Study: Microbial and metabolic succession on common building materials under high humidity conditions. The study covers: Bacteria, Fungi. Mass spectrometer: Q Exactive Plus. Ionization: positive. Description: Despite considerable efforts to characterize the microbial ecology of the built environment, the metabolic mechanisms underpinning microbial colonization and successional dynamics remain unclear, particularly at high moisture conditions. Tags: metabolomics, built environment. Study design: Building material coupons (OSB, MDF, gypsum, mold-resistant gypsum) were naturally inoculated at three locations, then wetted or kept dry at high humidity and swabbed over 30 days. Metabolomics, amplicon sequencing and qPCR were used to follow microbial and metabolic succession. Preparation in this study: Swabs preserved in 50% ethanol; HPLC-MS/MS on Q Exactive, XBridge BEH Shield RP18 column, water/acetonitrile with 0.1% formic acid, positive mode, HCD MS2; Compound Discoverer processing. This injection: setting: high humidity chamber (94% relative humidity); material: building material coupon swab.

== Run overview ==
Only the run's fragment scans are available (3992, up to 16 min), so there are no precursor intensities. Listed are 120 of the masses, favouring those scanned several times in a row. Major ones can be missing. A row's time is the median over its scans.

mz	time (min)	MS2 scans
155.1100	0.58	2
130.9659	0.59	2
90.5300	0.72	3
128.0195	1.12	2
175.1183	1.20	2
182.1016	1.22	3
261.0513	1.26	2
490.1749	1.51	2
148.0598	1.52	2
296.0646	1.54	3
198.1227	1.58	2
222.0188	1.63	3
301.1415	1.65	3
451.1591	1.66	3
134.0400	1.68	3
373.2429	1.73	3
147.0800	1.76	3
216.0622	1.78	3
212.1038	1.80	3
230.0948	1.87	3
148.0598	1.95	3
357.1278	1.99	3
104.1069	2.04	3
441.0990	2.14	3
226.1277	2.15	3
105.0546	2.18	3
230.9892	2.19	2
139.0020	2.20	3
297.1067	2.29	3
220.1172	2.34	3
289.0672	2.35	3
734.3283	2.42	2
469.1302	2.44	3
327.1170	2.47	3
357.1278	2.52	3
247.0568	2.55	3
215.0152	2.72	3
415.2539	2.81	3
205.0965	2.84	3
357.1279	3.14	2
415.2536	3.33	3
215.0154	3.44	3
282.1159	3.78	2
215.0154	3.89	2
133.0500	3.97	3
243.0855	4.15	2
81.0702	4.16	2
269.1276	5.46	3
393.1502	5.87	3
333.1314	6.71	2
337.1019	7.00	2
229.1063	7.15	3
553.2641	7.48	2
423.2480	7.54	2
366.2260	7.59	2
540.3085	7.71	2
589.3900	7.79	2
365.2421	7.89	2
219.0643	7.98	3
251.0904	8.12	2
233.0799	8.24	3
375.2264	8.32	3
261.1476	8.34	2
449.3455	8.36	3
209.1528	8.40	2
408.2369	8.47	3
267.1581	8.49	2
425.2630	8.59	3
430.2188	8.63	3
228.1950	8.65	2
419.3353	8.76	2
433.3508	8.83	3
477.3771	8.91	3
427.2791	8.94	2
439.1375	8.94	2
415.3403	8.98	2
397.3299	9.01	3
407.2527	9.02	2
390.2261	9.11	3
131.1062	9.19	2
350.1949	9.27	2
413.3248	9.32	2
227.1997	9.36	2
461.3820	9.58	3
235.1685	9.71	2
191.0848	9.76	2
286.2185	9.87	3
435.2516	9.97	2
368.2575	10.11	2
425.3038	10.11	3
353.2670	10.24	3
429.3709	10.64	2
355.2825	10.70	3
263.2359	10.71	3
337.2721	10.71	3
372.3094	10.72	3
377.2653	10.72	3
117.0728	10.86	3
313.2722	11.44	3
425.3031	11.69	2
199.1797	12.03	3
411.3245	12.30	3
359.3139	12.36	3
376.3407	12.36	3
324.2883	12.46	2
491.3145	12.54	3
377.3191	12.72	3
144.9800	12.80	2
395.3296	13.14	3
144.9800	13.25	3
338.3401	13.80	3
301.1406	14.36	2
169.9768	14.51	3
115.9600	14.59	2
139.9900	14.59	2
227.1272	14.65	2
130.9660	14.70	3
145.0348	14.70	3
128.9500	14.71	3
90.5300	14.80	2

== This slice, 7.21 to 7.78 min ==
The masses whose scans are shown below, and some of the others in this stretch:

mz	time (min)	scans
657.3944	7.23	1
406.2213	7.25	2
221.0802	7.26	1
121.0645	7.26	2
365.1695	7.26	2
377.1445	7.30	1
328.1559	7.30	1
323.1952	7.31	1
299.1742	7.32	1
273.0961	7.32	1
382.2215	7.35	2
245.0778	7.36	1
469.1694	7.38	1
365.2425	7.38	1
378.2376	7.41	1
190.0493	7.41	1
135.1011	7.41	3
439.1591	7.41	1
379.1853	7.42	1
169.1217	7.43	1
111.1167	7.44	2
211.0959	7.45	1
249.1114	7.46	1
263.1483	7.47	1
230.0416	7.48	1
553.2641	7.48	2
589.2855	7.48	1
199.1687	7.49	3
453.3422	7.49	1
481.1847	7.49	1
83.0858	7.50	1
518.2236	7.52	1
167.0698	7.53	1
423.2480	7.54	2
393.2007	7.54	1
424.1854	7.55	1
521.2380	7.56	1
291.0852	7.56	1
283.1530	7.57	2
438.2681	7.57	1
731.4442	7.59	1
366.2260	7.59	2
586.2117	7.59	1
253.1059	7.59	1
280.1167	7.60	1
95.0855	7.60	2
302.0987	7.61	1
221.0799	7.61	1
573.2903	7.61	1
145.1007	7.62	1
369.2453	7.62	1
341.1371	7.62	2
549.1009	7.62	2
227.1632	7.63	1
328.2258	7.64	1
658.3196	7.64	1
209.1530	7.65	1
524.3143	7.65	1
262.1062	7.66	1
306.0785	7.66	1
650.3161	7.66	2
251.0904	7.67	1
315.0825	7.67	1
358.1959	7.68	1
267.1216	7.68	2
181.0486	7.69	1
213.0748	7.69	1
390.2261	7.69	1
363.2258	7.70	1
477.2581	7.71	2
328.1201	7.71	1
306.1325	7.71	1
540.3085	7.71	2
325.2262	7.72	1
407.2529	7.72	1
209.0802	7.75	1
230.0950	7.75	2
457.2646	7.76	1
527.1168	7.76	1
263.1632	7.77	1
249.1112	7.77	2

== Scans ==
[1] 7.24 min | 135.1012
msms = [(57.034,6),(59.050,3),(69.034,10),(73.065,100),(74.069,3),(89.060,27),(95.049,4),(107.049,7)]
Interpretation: [M+H]+ of C6H14O3, probably 2-(2-Ethoxyethoxy)ethanol, CCOCCOCCO. Class: Organooxygen compounds.
Fragment ions: 57.034 C3H5O+; 69.034 C4H5O+; 73.065 C4H9O+ from *CCOCC; 89.060 C4H9O2+ loss of C2H6O
Ranked candidates for C6H14O3 [M+H]+: 2-(2-Ethoxyethoxy)ethanol, CCOCCOCCO: 0.77; none of these: 0.23

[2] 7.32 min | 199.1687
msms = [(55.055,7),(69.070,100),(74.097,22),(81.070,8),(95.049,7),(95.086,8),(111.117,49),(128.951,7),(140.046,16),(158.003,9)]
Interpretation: C12H23O2+; most likely C12H22O2 as [M+H]+. No structure assigned.
Fragment ions: 55.055 C4H7+; 69.070 C5H9+; 81.070 C6H9+; 95.049 C6H7O+; 95.086 C7H11+; 111.117 C8H15+ loss of C4H8O2

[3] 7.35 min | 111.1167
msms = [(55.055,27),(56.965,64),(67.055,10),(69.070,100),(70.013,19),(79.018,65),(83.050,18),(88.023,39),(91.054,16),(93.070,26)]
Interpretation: The ion is C8H15+. A better scan would help confirm this.

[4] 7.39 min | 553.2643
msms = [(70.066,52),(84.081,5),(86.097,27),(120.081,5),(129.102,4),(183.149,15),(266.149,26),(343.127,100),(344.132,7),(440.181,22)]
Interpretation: C29H37N4O7+; most likely C29H36N4O7 as [M+H]+. No structure assigned. A better scan would help confirm this.
Fragment ions: 70.066 C4H8N+; 84.081 C5H10N+; 86.097 C5H12N+; 120.081 C8H10N+; 129.102 C6H13N2O+; 183.149 C10H19N2O+; 266.149 C13H20N3O3+; 440.181 C23H26N3O6+

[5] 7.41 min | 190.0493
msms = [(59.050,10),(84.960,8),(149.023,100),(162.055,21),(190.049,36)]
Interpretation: The ion is C10H8NO3+.
Fragment ions: 149.023 C8H5O3+ loss of C2H3N; 162.055 C9H8NO2+ loss of CO; 190.049 C10H8NO3+ (precursor)

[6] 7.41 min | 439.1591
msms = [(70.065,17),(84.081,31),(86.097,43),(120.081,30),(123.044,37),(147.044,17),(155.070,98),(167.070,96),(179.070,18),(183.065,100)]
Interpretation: Tentative formulas, best first: C22H23N4O6+ 0.52. Top candidate: [M+H]+ of C22H22N4O6. If C22H23N4O6+: fragment formulas: 183.065 C9H11O4+, 179.070 C10H11O3+, 167.070 C9H11O3+, 155.070 C8H11O3+, 147.044 C9H7O2+, 123.044 C7H7O2+, 120.081 C8H10N+, 86.097 C5H12N+, 84.081 C5H10N+, 70.065 C4H8N+. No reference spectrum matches.

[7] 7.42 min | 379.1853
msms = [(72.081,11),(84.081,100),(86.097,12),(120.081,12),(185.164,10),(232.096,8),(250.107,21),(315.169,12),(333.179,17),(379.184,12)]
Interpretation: Tentative composition C19H27N2O6+.
Fragment ions: 72.081 C4H10N+; 84.081 C5H10N+; 86.097 C5H12N+; 120.081 C8H10N+; 185.164 C10H21N2O+; 232.096 C13H14NO3+; 250.107 C13H16NO4+; 315.169 C18H23N2O3+ loss of CH2O2 + H2O; 333.179 C18H25N2O4+ loss of CH2O2; 379.184 C19H27N2O6+ (precursor)

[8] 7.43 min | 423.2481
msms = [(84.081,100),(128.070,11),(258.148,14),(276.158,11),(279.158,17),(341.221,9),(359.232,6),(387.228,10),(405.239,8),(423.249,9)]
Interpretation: Tentative composition C22H35N2O6+. This ion alone may not settle the call.
Fragment ions: 84.081 C5H10N+; 128.070 C6H10NO2+; 258.148 C16H20NO2+; 276.158 C16H22NO3+; 279.158 C16H23O4+; 341.221 C21H29N2O2+; 359.232 C21H31N2O3+ loss of CH2O2 + H2O; 387.228 C22H31N2O4+ loss of 2 H2O; 405.239 C22H33N2O5+ loss of H2O; 423.249 C22H35N2O6+ (precursor)

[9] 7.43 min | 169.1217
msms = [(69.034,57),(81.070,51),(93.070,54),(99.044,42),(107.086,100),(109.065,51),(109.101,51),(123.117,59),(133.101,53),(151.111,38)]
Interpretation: The ion is C10H17O2+.
Fragment ions: 69.034 C4H5O+; 81.070 C6H9+ loss of C4H8O2; 93.070 C7H9+ loss of C3H8O2; 99.044 C5H7O2+ loss of C5H10; 107.086 C8H11+ loss of C2H6O2; 109.065 C7H9O+ loss of C3H8O; 109.101 C8H13+ loss of C2H4O2; 123.117 C9H15+ loss of CH2O2; 133.101 C10H13+ loss of 2 H2O; 151.111 C10H15O+ loss of H2O

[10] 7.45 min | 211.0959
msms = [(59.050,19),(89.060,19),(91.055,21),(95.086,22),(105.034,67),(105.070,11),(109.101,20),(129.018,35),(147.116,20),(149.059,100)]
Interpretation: C11H15O4+; most likely C11H14O4 as [M+H]+. No structure assigned.
Fragment ions: 59.050 C3H7O+; 89.060 C4H9O2+; 91.055 C7H7+; 95.086 C7H11+; 105.034 C7H5O+; 105.070 C8H9+; 109.101 C8H13+; 129.018 C5H5O4+ loss of C6H10; 149.059 C9H9O2+ loss of C2H6O2

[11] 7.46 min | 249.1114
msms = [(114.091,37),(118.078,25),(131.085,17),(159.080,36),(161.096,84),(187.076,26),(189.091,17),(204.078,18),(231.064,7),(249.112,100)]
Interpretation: The ion is C14H17O4+.
Fragment ions: 118.078 C9H10+•; 131.085 C10H11+; 159.080 C11H11O+ loss of C3H6O3; 161.096 C11H13O+ loss of C3H4O3; 187.076 C12H11O2+ loss of C2H6O2; 189.091 C12H13O2+ loss of C2H4O2; 204.078 C12H12O3+•; 249.112 C14H17O4+ (precursor)
Ranked candidates for C14H16O4 [M+H]+: COC(=O)C1(C)CCc2cc(OC)ccc2C1=O: 0.11; none of these: 0.89

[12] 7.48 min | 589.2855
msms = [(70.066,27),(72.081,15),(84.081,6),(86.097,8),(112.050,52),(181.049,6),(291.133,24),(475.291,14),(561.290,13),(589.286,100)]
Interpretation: By mass alone: 112.050 C4H6N3O+, 86.097 C5H12N+, 84.081 C5H10N+, 72.081 C4H10N+, 70.066 C4H8N+. Often a marker: 70.066 (proline immonium); isomers are possible. No confident formula. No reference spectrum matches.

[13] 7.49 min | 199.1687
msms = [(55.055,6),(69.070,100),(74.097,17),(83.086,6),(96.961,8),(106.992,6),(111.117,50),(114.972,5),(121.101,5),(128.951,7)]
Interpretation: The ion is C12H23O2+.
Fragment ions: 55.055 C4H7+; 69.070 C5H9+; 83.086 C6H11+; 111.117 C8H15+ loss of C4H8O2; 121.101 C9H13+

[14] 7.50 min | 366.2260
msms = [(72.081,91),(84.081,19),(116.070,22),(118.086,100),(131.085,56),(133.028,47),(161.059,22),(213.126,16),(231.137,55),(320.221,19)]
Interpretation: C20H32NO5+; most likely C20H31NO5 as [M+H]+. No structure assigned.
Fragment ions: 72.081 C4H10N+; 84.081 C5H10N+; 116.070 C5H10NO2+; 118.086 C5H12NO2+; 131.085 C10H11+; 133.028 C8H5O2+; 161.059 C10H9O2+; 231.137 C15H19O2+; 320.221 C19H30NO3+ loss of CH2O2

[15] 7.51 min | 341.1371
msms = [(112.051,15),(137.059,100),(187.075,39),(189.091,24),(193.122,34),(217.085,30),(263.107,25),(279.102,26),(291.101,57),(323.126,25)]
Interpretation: The ion is C20H21O5+.
Fragment ions: 137.059 C8H9O2+; 187.075 C12H11O2+; 189.091 C12H13O2+; 193.122 C12H17O2+; 217.085 C13H13O3+; 263.107 C18H15O2+ loss of C2H6O3; 279.102 C18H15O3+ loss of C2H6O2; 291.101 C19H15O3+; 323.126 C20H19O4+ loss of H2O

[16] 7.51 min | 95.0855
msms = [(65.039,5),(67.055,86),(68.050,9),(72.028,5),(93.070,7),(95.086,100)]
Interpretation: The ion is C7H11+. May be an in-source fragment.
Fragment ions: 65.039 C5H5+ loss of C2H6; 67.055 C5H7+ loss of C2H4; 95.086 C7H11+ (precursor)

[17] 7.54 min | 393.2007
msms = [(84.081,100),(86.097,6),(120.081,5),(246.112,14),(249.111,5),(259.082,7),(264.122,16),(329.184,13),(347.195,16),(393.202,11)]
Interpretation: C20H29N2O6+; most likely C20H28N2O6 as [M+H]+. No structure assigned.
Fragment ions: 84.081 C5H10N+; 86.097 C5H12N+; 120.081 C8H10N+; 246.112 C14H16NO3+; 249.111 C14H17O4+; 264.122 C14H18NO4+; 329.184 C16H27NO6+•; 347.195 C19H27N2O4+ loss of CH2O2; 393.202 C20H29N2O6+ (precursor)

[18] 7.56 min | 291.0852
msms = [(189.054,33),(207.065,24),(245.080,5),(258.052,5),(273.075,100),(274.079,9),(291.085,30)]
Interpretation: C15H15O6+; most likely C15H14O6 as [M+H]+. No structure assigned.
Fragment ions: 189.054 C11H9O3+; 207.065 C11H11O4+ loss of C4H4O2; 245.080 C14H13O4+ loss of CH2O2; 273.075 C15H13O5+ loss of H2O; 291.085 C15H15O6+ (precursor)

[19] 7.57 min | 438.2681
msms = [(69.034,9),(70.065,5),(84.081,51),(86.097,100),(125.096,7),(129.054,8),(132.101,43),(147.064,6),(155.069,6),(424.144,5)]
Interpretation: By mass alone: 129.054 C6H9O3+, 125.096 C8H13O+, 86.097 C5H12N+, 84.081 C5H10N+, 69.034 C4H5O+. Often a marker: 86.097 (leucine or isoleucine immonium), 84.081 (lysine or pipecolate immonium); isomers are possible. No confident formula. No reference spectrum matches.

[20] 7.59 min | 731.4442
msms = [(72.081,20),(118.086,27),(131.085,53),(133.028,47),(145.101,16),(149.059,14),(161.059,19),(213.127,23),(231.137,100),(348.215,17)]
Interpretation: Elutes with scan 14, and together they fit one molecule, C20H31NO5, as [M+H]+ there and [2M+H]+ here. From this scan alone: By mass alone: 145.101 C11H13+, 131.085 C10H11+, 118.086 C5H12NO2+, 72.081 C4H10N+. Tentative formulas, best first: C40H63N2O10+ 0.15. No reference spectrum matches.

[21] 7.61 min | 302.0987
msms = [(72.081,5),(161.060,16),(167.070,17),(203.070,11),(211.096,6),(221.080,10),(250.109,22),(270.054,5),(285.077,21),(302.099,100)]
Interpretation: The ion is C14H17NNaO5+. This ion alone may not settle the call.

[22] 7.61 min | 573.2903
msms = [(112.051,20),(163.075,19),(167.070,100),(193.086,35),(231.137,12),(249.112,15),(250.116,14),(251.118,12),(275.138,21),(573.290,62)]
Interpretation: By mass alone: 112.051 C4H6N3O+. No confident formula. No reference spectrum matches.

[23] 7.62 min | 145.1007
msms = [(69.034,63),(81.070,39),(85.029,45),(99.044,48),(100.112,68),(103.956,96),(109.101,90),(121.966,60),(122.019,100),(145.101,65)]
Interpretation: Tentative composition C11H13+. May be an in-source fragment. Some main peaks are unassigned, so the spectrum may be mixed.

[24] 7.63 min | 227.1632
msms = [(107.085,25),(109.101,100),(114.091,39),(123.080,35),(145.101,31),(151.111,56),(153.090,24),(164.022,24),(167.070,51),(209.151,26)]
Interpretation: C13H23O3+; most likely C13H22O3 as [M+H]+. No structure assigned.
Fragment ions: 107.085 C8H11+; 109.101 C8H13+; 123.080 C8H11O+; 145.101 C11H13+; 151.111 C10H15O+ loss of C3H8O2; 153.090 C9H13O2+ loss of C4H10O

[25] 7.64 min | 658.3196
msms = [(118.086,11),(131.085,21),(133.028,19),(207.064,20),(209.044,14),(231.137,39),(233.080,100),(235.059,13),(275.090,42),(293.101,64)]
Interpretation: By mass alone: 131.085 C10H11+, 118.086 C5H12NO2+. Tentative formulas, best first: C35H48NO11+ 0.50. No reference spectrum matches.

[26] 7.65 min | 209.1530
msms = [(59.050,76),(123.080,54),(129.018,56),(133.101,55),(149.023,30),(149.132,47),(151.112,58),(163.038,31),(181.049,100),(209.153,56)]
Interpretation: Comes out with scan 24, and the two masses fit one molecule, C13H22O3, as [M+H]+ there and [M+H-H2O]+ here. That would make the ion C13H21O2+.
Fragment ions: 59.050 C3H7O+; 123.080 C8H11O+ loss of C5H10O; 133.101 C10H13+ loss of C3H8O2; 149.132 C11H17+ loss of C2H4O2; 151.112 C10H15O+ loss of C3H6O; 209.153 C13H21O2+ (precursor)
Ranked candidates for C13H20O2 [M+H]+: CC(=O)C=CC12OC1(C)CCCC2(C)C: 0.47; CC(=O)CCC1=C(C)C2OC2CC1(C)C: 0.05; hydroxy-beta-ionone, CC(=O)C=CC1=C(C)CC(O)CC1(C)C: 0.04; none of these: 0.44

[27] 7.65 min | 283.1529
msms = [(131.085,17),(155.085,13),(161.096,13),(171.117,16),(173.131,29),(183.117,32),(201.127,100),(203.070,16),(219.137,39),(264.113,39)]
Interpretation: C15H23O5+; most likely C15H22O5 as [M+H]+. No structure assigned.
Fragment ions: 131.085 C10H11+; 155.085 C12H11+; 161.096 C11H13O+; 171.117 C13H15+; 173.131 C13H17+; 183.117 C14H15+; 201.127 C14H17O+; 203.070 C12H11O3+; 219.137 C14H19O2+ loss of CH2O2 + H2O
Ranked candidates for C15H22O5 [M+H]+: CC(C)(O)C1=CCC23COC(C2)C(O)(C(=O)O)CCC13: 0.15; none of these: 0.85

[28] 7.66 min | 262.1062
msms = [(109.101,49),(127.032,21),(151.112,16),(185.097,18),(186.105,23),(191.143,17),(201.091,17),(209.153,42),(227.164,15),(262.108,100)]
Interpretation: Tentative composition C14H16NO4+.

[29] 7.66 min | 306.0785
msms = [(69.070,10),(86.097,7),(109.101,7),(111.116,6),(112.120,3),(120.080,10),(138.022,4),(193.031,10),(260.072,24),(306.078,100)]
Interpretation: By mass alone: 120.080 C8H10N+, 109.101 C8H13+, 86.097 C5H12N+, 69.070 C5H9+. Often a marker: 120.080 (phenylalanine immonium), 86.097 (leucine or isoleucine immonium); isomers are possible. No confident formula. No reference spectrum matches.

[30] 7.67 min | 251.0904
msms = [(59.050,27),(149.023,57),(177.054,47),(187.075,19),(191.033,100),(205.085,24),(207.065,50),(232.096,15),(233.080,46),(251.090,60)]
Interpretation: C13H15O5+; most likely C13H14O5 as [M+H]+. No structure assigned.
Fragment ions: 59.050 C3H7O+; 149.023 C8H5O3+; 177.054 C10H9O3+ loss of C3H6O2; 187.075 C12H11O2+ loss of CH2O2 + H2O; 191.033 C10H7O4+ loss of C3H8O; 205.085 C12H13O3+ loss of CH2O2; 207.065 C11H11O4+ loss of C2H4O; 233.080 C13H13O4+ loss of H2O; 251.090 C13H15O5+ (precursor)
Ranked candidates for C13H14O5 [M+H]+: Cc1c(O)cc2cc(CC(C)O)oc(=O)c2c1O: 0.07; COc1cc(O)c2c(=O)oc(CC(C)O)cc2c1: 0.06; none of these: 0.87

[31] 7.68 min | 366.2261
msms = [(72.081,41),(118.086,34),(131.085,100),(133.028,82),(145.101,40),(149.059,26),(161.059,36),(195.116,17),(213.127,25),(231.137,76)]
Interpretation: The ion is C20H32NO5+.
Fragment ions: 72.081 C4H10N+; 118.086 C5H12NO2+; 131.085 C10H11+; 133.028 C8H5O2+; 145.101 C11H13+; 149.059 C9H9O2+; 161.059 C10H9O2+; 195.116 C15H15+; 231.137 C15H19O2+

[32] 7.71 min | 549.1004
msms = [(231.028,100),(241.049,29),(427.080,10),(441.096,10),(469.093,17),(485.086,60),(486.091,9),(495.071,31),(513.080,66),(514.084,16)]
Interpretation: C28H21O12+; most likely C28H20O12 as [M+H]+. No structure assigned.
Fragment ions: 231.028 C12H7O5+; 241.049 C14H9O4+; 427.080 C25H15O7+; 441.096 C26H17O7+; 469.093 C27H17O8+ loss of CH4O4; 485.086 C27H17O9+ loss of CH2O2 + H2O; 495.071 C28H15O9+ loss of 3 H2O; 513.080 C28H17O10+ loss of 2 H2O

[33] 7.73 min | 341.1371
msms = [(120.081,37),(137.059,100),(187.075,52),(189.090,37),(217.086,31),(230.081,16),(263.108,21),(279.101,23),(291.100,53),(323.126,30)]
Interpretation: Formula only (level 4): ion C20H21O5+; adduct uncertain.
Fragment ions: 137.059 C8H9O2+; 187.075 C12H11O2+; 189.090 C12H13O2+; 217.086 C13H13O3+; 279.101 C18H15O3+ loss of C2H6O2; 291.100 C19H15O3+

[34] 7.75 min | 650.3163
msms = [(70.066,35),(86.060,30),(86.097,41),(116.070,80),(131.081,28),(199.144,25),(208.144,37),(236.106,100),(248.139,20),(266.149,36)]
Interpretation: By mass alone: 131.081 C5H11N2O2+, 116.070 C5H10NO2+, 86.097 C5H12N+, 86.060 C4H8NO+, 70.066 C4H8N+. Often a marker: 86.097 (leucine or isoleucine immonium), 70.066 (proline immonium); isomers are possible. No confident formula. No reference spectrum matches.

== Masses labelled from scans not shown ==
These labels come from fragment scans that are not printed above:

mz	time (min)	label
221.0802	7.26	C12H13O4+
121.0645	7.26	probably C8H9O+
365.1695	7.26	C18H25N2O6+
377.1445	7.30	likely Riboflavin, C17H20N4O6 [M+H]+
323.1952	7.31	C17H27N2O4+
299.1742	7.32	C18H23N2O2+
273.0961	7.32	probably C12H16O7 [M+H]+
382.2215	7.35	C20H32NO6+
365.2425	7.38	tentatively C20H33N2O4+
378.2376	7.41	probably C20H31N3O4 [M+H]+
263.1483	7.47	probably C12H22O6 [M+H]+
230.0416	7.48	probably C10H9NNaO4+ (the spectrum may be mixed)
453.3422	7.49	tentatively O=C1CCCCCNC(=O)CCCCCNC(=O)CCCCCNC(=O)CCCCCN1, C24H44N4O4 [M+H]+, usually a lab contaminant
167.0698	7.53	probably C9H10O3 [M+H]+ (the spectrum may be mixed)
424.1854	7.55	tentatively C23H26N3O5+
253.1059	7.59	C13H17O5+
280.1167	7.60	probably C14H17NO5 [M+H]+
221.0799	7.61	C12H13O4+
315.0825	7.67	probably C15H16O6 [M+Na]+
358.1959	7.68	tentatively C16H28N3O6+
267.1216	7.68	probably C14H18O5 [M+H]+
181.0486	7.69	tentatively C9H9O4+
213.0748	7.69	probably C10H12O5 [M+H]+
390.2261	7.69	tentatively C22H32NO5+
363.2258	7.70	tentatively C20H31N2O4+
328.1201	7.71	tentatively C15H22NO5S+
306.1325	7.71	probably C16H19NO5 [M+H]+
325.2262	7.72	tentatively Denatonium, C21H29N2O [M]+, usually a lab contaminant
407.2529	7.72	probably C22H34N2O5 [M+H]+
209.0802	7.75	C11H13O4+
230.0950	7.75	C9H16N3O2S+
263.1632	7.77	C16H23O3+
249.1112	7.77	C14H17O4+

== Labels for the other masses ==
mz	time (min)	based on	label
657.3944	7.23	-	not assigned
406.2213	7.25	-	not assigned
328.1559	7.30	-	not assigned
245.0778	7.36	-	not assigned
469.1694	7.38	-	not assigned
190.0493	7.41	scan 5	C10H8NO3+
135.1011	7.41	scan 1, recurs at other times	likely 2-(2-Ethoxyethoxy)ethanol, C6H14O3 [M+H]+, usually a lab contaminant (perhaps background, or a peak's tail)
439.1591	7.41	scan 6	not assigned
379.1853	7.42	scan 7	tentatively C19H27N2O6+
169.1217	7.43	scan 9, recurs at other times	C10H17O2+ (perhaps background, or a peak's tail)
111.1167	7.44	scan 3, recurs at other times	probably C8H15+ (perhaps background, or a peak's tail)
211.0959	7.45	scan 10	probably C11H14O4 [M+H]+
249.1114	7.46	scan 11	C14H17O4+
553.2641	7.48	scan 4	probably C29H36N4O7 [M+H]+
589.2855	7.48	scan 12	not assigned
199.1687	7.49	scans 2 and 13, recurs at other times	probably C12H22O2 [M+H]+ (perhaps background, or a peak's tail)
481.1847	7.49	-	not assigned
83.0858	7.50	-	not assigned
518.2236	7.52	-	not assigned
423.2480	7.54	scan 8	tentatively C22H35N2O6+
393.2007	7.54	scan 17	probably C20H28N2O6 [M+H]+
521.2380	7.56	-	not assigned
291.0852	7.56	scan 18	probably C15H14O6 [M+H]+
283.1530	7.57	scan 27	probably C15H22O5 [M+H]+
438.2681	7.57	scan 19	not assigned
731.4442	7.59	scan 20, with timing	probably [2M+H]+ of the molecule that gives 366.2260 (C20H31NO5)
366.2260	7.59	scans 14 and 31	probably C20H31NO5 [M+H]+
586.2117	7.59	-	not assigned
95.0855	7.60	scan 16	C7H11+
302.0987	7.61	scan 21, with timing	probably [M+Na]+ of the molecule that gives 280.1167 (C14H17NO5)
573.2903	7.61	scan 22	not assigned
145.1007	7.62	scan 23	tentatively C11H13+ (the spectrum may be mixed)
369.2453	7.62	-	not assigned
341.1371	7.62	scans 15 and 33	C20H21O5+
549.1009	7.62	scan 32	probably C28H20O12 [M+H]+
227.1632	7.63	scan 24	probably C13H22O3 [M+H]+
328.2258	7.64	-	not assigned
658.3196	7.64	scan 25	not assigned
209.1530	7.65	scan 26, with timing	probably [M+H-H2O]+ of the molecule that gives 227.1632 (C13H22O3)
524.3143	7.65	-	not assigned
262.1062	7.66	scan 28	tentatively C14H16NO4+
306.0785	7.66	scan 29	not assigned
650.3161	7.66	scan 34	not assigned
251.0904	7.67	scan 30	probably C13H14O5 [M+H]+
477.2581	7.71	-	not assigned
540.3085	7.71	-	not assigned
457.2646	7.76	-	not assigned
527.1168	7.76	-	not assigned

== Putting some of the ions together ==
- At 7.59 min, 2 masses probably come from one molecule, C20H31NO5: 366.2260 [M+H]+ and 731.4442 [2M+H]+.
- At 7.60 min, 2 masses probably come from one molecule, C14H17NO5: 280.1167 [M+H]+ and 302.0987 [M+Na]+.
- At 7.63 min, 2 masses probably come from one molecule, C13H22O3: 227.1632 [M+H]+ and 209.1530 [M+H-H2O]+.